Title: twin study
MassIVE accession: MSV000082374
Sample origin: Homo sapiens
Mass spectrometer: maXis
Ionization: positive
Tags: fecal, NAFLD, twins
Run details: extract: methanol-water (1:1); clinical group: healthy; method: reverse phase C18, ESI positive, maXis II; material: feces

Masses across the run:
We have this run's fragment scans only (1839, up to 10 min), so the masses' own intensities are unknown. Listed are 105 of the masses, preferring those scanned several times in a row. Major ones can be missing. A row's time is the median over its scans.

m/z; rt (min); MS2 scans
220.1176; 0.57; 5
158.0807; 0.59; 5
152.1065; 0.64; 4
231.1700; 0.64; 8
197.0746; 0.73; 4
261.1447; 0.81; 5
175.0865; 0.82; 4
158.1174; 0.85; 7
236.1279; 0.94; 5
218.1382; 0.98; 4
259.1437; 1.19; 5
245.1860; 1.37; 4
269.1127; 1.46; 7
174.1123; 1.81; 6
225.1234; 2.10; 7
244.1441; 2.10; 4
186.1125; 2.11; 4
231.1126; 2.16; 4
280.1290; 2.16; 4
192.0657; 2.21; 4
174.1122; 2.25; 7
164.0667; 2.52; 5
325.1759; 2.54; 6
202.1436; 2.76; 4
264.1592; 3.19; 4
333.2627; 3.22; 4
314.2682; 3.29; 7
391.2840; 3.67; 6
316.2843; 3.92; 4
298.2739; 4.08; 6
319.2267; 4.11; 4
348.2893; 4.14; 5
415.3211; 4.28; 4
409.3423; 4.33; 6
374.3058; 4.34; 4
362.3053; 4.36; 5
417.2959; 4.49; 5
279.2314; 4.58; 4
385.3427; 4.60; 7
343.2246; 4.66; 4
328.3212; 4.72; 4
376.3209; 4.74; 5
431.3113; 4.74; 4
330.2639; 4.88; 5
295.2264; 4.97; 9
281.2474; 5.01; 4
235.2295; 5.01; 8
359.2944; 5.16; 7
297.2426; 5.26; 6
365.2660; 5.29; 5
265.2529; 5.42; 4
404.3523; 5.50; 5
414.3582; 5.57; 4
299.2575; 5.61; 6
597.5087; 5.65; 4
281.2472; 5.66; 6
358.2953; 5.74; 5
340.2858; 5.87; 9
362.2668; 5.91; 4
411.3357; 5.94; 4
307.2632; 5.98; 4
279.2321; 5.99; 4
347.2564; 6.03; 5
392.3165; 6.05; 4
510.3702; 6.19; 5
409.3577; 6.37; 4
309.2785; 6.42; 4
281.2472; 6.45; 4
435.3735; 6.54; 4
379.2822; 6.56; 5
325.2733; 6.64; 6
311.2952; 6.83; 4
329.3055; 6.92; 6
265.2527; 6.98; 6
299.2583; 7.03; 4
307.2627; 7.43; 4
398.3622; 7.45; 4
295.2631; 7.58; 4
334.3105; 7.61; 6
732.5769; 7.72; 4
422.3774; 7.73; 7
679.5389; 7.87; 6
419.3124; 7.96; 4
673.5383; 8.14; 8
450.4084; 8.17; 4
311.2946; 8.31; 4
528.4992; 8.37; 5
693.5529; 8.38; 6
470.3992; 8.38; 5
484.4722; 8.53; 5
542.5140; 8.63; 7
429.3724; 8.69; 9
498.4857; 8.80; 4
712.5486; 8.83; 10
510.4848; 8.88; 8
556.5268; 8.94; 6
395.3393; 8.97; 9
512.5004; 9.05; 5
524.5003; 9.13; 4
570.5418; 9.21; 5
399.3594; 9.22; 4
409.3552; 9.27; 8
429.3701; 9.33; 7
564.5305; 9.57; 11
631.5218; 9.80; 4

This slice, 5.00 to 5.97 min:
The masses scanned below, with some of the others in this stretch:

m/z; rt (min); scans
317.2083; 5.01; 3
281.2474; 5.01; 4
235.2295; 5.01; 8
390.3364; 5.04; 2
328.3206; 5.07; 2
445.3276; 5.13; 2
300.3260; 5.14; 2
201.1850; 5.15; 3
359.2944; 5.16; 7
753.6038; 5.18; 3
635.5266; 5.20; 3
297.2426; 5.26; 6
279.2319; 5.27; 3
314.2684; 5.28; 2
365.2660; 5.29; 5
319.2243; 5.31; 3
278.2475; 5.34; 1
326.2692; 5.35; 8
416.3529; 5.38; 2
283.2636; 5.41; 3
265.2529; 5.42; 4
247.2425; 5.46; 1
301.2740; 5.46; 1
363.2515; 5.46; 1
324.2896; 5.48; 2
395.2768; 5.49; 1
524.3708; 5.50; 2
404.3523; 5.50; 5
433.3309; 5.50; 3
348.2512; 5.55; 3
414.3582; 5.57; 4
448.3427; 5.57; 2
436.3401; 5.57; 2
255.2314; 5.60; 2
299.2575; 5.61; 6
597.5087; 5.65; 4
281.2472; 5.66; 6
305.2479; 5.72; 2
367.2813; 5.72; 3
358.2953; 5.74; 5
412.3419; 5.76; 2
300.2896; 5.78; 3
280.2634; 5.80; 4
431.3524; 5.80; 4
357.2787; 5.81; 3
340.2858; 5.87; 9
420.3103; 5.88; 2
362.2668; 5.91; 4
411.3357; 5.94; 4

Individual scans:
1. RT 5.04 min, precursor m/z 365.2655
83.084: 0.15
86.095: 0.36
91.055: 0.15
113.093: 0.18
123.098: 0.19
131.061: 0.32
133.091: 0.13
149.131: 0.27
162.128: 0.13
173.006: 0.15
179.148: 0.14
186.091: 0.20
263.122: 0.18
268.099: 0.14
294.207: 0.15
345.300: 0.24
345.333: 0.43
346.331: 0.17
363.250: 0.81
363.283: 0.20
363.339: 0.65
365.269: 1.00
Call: By mass alone: 162.128 C11H16N+, 91.055 C7H7+.

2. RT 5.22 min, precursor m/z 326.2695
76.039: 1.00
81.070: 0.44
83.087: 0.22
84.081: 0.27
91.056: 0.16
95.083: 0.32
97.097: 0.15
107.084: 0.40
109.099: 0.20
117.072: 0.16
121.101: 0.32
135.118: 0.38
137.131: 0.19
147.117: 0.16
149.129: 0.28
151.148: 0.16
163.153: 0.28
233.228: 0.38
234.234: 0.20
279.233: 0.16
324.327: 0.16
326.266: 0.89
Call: Likely the lipid FA 17:1 amide of glycine (C19H35NO3, [M+H]+).

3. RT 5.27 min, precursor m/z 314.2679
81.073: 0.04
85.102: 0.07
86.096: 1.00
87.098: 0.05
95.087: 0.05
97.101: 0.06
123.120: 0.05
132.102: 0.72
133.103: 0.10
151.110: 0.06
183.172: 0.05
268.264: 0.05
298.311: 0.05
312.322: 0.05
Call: Ion C18H36NO3+, likely [M+H]+ of C18H35NO3; structure open. This scan alone may not settle the call.
Ranked candidates for C18H35NO3 [M+H]+: 2-(dodecanoylamino)-4-methylpentanoic acid, CCCCCCCCCCCC(=O)NC(CC(C)C)C(=O)O 40%; 2-(dodecanoylamino)hexanoic acid, CCCCCCCCCCCC(=O)NC(CCCC)C(=O)O 6%; 2-(dodecanoylamino)-3-methylpentanoic acid, CCCCCCCCCCCC(=O)NC(C(=O)O)C(C)CC 4%; other 50%
Peak formulas, by exact mass: 268.264 C17H34NO+ (loss of CH2O2); 132.102 C6H14NO2+; 97.101 C7H13+; 86.096 C5H12N+

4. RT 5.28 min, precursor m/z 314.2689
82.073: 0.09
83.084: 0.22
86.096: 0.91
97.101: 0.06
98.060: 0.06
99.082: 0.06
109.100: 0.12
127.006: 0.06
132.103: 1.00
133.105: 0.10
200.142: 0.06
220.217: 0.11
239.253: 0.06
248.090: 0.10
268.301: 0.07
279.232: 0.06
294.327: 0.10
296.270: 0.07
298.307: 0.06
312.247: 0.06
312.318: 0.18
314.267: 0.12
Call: Ion C18H36NO3+, likely [M+H]+ of C18H35NO3; structure open.

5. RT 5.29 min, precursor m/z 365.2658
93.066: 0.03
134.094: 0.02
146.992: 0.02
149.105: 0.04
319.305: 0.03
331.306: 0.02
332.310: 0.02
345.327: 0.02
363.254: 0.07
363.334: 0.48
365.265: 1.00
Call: Ion formula probably C20H38NaO4+. This scan alone may not settle the call.

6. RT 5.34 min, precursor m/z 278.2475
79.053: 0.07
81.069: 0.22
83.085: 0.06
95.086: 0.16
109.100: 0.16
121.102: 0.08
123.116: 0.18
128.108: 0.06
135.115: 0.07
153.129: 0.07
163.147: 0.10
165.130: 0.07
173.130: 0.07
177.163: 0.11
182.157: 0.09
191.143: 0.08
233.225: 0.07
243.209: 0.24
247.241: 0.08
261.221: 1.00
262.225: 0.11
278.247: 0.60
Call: Composition C18H32NO+; not identified further.
Peak formulas, by exact mass: 278.247 precursor; 261.221 C18H29O+ (loss of NH3); 243.209 C18H27+ (loss of H2O + NH3); 233.225 C17H29+ (loss of CH3NO); 191.143 C13H19O+ (loss of C5H13N); 177.163 C13H21+; 163.147 C12H19+; 123.116 C9H15+; 109.100 C8H13+; 95.086 C7H11+; 83.085 C6H11+; 81.069 C6H9+; 79.053 C6H7+

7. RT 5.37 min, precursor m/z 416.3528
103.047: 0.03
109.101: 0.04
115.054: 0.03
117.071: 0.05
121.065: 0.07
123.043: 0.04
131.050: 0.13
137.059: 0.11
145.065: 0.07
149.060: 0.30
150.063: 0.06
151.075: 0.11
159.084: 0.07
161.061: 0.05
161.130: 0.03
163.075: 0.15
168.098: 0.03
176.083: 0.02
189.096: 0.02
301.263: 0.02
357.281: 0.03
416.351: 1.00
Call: Composition C27H46NO2+; not identified further.
Peak formulas, by exact mass: 416.351 precursor; 163.075 C10H11O2+; 151.075 C9H11O2+; 149.060 C9H9O2+; 145.065 C10H9O+; 137.059 C8H9O2+; 131.050 C9H7O+; 121.065 C8H9O+; 117.071 C9H9+; 115.054 C9H7+; 109.101 C8H13+

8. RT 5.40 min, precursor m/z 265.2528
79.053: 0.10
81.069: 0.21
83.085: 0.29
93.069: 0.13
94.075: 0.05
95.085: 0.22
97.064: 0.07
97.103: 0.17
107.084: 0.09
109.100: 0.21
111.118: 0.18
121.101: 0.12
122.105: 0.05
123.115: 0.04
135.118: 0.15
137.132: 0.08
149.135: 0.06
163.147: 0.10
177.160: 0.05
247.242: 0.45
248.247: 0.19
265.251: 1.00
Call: Composition C18H33O+; not identified further. Likely class: Fatty Acyls.
Peak formulas, by exact mass: 265.251 precursor; 247.242 C18H31+ (loss of H2O); 163.147 C12H19+; 137.132 C10H17+; 121.101 C9H13+; 109.100 C8H13+; 97.064 C6H9O+; 95.085 C7H11+; 93.069 C7H9+; 83.085 C6H11+; 81.069 C6H9+; 79.053 C6H7+

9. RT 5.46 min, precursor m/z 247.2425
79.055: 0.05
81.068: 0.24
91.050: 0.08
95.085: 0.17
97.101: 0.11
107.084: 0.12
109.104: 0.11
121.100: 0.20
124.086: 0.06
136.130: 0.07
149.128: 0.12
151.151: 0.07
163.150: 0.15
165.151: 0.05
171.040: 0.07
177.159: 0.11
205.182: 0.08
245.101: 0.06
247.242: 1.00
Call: Composition C18H31+; not identified further.

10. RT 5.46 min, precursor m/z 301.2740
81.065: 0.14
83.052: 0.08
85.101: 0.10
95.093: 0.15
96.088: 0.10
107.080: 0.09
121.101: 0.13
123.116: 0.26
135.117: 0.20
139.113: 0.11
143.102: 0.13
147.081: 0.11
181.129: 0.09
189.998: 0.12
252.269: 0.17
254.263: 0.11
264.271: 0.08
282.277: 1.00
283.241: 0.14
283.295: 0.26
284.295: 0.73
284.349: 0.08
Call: Ion formula probably C18H37O3+. Much of the strong signal is not assigned to this ion.

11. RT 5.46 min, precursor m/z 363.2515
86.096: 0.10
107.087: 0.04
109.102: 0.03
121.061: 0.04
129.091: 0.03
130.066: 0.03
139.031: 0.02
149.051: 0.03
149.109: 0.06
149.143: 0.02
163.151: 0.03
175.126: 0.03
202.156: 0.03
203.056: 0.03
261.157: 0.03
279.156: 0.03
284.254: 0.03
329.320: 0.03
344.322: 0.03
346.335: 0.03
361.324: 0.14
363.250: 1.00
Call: By mass alone: 130.066 C9H8N+, 129.091 C7H13O2+, 109.102 C8H13+, 86.096 C5H12N+.

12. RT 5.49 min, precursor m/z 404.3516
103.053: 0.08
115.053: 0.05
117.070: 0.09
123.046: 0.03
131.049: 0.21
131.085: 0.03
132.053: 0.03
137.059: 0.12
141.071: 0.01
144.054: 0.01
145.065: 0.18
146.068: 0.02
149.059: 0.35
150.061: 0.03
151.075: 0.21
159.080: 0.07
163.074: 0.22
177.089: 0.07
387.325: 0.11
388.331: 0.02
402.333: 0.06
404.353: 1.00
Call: Composition C26H46NO2+; not identified further. Likely class: Carboxylic acids and derivatives.
Peak formulas, by exact mass: 404.353 precursor; 387.325 C26H43O2+ (loss of NH3); 163.074 C10H11O2+; 159.080 C11H11O+; 151.075 C9H11O2+; 149.059 C9H9O2+; 145.065 C10H9O+; 137.059 C8H9O2+; 131.085 C10H11+; 131.049 C9H7O+; 117.070 C9H9+; 115.053 C9H7+; 103.053 C8H7+

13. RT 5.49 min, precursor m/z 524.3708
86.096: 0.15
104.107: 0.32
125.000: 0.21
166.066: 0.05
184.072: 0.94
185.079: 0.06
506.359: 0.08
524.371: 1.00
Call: LPC 18:0, C26H54NO7P, [M+H]+; lysophosphatidylcholine by its class-specific fragments.
Peak formulas, by exact mass: 524.371 precursor; 506.359 C26H53NO6P+ (loss of H2O); 185.079 C9H13O4+; 184.072 C5H15NO4P+; 166.066 C12H8N+; 125.000 C2H6O4P+; 104.107 C5H14NO+; 86.096 C5H12N+

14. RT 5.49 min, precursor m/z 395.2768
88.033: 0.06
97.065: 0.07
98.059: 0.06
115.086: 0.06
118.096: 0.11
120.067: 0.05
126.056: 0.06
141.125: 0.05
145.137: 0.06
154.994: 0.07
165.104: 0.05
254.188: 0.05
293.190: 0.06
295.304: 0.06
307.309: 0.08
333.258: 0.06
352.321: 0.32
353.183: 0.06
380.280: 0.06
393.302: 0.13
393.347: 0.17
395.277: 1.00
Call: By mass alone: 126.056 C6H8NO2+, 118.096 C4H12N3O+, 115.086 C5H11N2O+, 97.065 C6H9O+.

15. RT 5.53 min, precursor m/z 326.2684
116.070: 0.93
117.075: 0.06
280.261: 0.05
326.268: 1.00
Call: Ion C19H36NO3+, likely [M+H]+ of C19H35NO3; structure open. Likely class: Carboxylic acids and derivatives.
Ranked candidates for C19H35NO3 [M+H]+: 1-tetradecanoylpyrrolidine-2-carboxylic acid, CCCCCCCCCCCCCC(=O)N1CCCC1C(=O)O 21%; other 79%
Peak formulas, by exact mass: 326.268 precursor; 280.261 C18H34NO+ (loss of CH2O2); 116.070 C5H10NO2+

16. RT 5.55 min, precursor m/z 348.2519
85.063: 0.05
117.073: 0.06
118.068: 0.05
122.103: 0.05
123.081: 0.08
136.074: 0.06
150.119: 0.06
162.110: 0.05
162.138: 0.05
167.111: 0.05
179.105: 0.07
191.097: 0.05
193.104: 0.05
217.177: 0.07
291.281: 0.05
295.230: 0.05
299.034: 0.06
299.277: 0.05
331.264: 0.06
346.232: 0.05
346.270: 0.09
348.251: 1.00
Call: Composition C19H35NNaO3+; not identified further. Another ion of the same compound would help confirm this.

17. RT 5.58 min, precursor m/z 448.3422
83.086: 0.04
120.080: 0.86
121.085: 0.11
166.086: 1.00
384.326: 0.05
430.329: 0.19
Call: Composition C27H46NO4+; not identified further. Likely class: Carboxylic acids and derivatives.
Peak formulas, by exact mass: 430.329 C27H44NO3+ (loss of H2O); 384.326 C26H42NO+ (loss of CH2O2 + H2O); 166.086 C9H12NO2+; 120.080 C8H10N+; 83.086 C6H11+

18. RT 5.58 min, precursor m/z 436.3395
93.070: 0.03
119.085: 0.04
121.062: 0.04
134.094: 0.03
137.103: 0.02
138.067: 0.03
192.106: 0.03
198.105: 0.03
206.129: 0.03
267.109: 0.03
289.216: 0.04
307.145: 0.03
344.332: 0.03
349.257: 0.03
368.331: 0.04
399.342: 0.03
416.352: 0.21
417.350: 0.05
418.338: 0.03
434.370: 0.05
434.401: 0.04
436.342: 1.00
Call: By mass alone: 119.085 C9H11+, 93.070 C7H9+.

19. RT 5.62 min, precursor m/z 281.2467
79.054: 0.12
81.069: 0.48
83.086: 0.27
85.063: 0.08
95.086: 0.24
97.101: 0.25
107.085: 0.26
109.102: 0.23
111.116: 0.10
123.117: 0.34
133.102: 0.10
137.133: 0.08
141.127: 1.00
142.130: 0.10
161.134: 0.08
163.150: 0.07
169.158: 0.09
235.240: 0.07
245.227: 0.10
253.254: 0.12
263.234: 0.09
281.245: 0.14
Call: Composition C18H33O2+; not identified further.
Peak formulas, by exact mass: 281.245 precursor; 253.254 C17H33O+ (loss of CO); 245.227 C18H29+ (loss of 2 H2O); 169.158 C11H21O+; 141.127 C9H17O+; 137.133 C10H17+; 133.102 C10H13+; 123.117 C9H15+; 111.116 C8H15+; 109.102 C8H13+; 107.085 C8H11+; 97.101 C7H13+; 95.086 C7H11+; 83.086 C6H11+; 81.069 C6H9+; 79.054 C6H7+

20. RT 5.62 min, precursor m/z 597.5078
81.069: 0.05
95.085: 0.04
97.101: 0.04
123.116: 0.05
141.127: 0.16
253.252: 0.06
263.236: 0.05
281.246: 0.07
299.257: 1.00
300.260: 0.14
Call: Composition C36H69O6+; not identified further. Likely class: Fatty Acyls.
Peak formulas, by exact mass: 299.257 C18H35O3+; 281.246 C18H33O2+; 263.236 C18H31O+; 253.252 C17H33O+; 141.127 C9H17O+; 123.116 C9H15+; 97.101 C7H13+; 95.085 C7H11+; 81.069 C6H9+

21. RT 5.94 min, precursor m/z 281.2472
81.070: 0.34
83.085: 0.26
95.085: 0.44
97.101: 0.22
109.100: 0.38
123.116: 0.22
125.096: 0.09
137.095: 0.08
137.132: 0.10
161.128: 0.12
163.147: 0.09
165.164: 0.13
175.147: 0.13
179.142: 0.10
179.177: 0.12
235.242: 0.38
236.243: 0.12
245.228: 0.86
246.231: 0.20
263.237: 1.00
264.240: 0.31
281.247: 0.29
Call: Composition C18H33O2+; not identified further.
Peak formulas, by exact mass: 281.247 precursor; 263.237 C18H31O+ (loss of H2O); 235.242 C17H31+ (loss of CH2O2); 179.142 C12H19O+; 165.164 C12H21+; 137.132 C10H17+; 137.095 C9H13O+; 125.096 C8H13O+; 123.116 C9H15+; 109.100 C8H13+; 97.101 C7H13+; 95.085 C7H11+; 83.085 C6H11+; 81.070 C6H9+

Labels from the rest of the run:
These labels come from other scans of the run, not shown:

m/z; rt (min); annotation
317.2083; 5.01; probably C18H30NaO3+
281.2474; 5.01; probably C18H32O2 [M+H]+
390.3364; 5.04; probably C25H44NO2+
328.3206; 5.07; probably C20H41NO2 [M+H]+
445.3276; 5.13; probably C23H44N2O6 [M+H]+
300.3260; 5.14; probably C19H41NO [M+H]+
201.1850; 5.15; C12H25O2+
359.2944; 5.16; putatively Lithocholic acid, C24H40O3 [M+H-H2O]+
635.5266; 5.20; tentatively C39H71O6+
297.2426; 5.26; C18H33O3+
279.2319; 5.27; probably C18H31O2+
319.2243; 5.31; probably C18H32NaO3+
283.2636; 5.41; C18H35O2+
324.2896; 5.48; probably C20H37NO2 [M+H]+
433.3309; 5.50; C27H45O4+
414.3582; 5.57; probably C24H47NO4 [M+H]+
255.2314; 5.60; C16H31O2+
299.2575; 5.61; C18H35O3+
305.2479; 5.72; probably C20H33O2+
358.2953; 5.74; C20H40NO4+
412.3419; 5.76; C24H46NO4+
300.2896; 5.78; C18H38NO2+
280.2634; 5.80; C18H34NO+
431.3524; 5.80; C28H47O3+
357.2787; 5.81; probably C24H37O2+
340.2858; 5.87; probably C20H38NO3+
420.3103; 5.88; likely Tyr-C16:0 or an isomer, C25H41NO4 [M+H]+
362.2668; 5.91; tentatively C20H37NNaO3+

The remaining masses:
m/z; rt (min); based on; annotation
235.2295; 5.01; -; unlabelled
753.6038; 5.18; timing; probably [2M+H]+ of the molecule that gives 359.2944 (putatively Lithocholic acid)
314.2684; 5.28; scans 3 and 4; probably C18H35NO3 [M+H]+
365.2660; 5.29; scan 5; tentatively C20H38NaO4+
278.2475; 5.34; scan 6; C18H32NO+
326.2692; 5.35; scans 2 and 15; likely FA 17:1 amide of glycine, C19H35NO3 [M+H]+
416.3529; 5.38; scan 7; C27H46NO2+
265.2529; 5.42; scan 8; C18H33O+
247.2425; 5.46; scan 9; probably C18H31+
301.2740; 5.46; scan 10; tentatively C18H37O3+ (the spectrum may be mixed)
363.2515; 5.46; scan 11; unlabelled
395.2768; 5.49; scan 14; unlabelled
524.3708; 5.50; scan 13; LPC 18:0, C26H54NO7P [M+H]+
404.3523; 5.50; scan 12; C26H46NO2+
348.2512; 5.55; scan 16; probably C19H35NNaO3+
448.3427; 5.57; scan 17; C27H46NO4+
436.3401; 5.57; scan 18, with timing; probably [M+Na]+ of the molecule that gives 414.3582 (C24H47NO4)
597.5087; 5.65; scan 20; C36H69O6+
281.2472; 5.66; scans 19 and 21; C18H33O2+
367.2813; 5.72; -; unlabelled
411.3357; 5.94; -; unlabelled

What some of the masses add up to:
- At 5.16 min, 2 masses probably come from one molecule, putatively Lithocholic acid (C24H40O3): 359.2944 [M+H-H2O]+ and 753.6038 [2M+H]+.
- At 5.57 min, 2 masses probably come from one molecule, C24H47NO4: 414.3582 [M+H]+ and 436.3401 [M+Na]+.